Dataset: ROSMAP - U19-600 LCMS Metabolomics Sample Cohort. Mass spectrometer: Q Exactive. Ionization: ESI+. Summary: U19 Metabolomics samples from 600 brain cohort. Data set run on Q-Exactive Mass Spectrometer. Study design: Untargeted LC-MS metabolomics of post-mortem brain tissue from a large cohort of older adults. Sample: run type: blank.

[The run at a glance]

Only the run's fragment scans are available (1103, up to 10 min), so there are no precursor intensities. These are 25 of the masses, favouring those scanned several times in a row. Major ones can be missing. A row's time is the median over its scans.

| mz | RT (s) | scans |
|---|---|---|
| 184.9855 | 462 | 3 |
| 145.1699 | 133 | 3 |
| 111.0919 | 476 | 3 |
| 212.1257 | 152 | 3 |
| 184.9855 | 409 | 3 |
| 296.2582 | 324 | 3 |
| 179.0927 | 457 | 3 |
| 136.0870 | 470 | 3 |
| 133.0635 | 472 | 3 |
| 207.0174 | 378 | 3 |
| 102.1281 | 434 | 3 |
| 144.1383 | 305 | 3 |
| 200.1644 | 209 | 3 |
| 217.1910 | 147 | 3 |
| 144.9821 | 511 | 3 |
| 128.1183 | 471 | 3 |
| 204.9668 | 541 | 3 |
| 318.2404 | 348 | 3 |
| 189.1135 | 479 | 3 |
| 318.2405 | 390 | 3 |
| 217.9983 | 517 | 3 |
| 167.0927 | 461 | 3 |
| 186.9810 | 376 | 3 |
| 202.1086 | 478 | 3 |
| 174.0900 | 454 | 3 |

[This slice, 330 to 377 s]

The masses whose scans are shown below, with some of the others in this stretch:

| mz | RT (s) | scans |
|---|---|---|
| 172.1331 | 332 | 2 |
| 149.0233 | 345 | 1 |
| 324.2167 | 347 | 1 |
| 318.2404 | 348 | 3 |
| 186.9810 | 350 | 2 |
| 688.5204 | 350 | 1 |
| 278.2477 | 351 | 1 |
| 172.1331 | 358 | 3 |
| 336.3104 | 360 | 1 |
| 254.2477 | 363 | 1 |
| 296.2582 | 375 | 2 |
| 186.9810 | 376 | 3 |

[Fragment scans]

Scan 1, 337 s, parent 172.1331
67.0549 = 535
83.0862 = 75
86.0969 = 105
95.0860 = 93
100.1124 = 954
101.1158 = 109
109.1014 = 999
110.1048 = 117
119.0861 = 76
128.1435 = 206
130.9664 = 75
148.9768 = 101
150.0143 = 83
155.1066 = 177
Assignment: Ion formula C9H18NO2+; adduct and structure open. Confidence 1.00.
Annotated peaks:
- 67.0549: C5H7+ (C4H11NO2 lost)
- 83.0862: C6H11+ (C3H7NO2 lost)
- 95.0860: C7H11+ (C2H7NO2 lost)
- 109.1014: C8H13+ (CH5NO2 lost)
- 119.0861: C9H11+ (2 H2O + NH3 lost)
- 155.1066: C9H15O2+ (NH3 lost)

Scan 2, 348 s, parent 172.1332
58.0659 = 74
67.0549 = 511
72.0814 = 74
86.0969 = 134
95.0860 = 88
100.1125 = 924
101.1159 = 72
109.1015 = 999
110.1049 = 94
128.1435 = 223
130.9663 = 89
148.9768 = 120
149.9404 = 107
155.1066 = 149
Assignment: Ion formula C9H18NO2+; adduct and structure open. Confidence 1.00.
Annotated peaks:
- 67.0549: C5H7+ (C4H11NO2 lost)
- 95.0860: C7H11+ (C2H7NO2 lost)
- 109.1015: C8H13+ (CH5NO2 lost)
- 155.1066: C9H15O2+ (NH3 lost)

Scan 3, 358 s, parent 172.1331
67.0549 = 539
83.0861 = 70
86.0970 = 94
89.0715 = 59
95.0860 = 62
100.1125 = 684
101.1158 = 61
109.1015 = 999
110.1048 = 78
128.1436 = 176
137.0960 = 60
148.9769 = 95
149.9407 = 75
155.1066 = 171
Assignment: Ion formula C9H18NO2+; adduct and structure open. Confidence 1.00.
Annotated peaks:
- 67.0549: C5H7+ (C4H11NO2 lost)
- 83.0861: C6H11+ (C3H7NO2 lost)
- 95.0860: C7H11+ (C2H7NO2 lost)
- 109.1015: C8H13+ (CH5NO2 lost)
- 137.0960: C9H13O+ (H2O + NH3 lost)
- 155.1066: C9H15O2+ (NH3 lost)

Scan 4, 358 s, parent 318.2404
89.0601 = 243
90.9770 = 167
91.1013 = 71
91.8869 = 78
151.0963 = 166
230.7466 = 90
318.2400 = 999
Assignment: Ion formula C18H33NNaO2+; adduct and structure open. Another ion of the same compound would help confirm this. Confidence 0.98.

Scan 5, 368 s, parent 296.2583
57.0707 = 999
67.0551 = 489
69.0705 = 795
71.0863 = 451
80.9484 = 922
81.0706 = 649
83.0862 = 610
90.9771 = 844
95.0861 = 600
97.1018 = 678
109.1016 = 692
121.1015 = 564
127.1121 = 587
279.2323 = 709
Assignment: Ion formula C18H34NO2+; adduct and structure open. Confidence 0.99.
Annotated peaks:
- 57.0707: C4H9+
- 67.0551: C5H7+
- 69.0705: C5H9+
- 71.0863: C5H11+
- 81.0706: C6H9+
- 83.0862: C6H11+
- 95.0861: C7H11+
- 97.1018: C7H13+ (C11H21NO2 lost)
- 109.1016: C8H13+ (C10H21NO2 lost)
- 121.1015: C9H13+ (C9H21NO2 lost)
- 127.1121: C8H15O+ (C10H19NO lost)
- 279.2323: C18H31O2+ (NH3 lost)

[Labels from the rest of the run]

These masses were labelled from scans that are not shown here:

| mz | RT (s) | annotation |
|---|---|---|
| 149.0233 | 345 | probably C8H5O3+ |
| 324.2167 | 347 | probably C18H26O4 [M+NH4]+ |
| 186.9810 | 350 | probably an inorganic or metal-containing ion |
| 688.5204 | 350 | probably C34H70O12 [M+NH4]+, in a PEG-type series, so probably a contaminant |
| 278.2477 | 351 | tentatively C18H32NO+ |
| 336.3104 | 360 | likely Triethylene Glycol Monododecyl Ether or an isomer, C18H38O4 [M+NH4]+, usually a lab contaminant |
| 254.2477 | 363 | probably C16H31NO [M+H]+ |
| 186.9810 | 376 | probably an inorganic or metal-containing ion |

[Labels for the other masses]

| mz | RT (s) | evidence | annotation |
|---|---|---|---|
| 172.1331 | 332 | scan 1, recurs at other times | C9H18NO2+ (perhaps background, or a peak's tail) |
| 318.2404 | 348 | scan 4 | probably C18H33NNaO2+ |
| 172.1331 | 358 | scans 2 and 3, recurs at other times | C9H18NO2+ (perhaps background, or a peak's tail) |
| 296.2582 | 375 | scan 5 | C18H34NO2+ |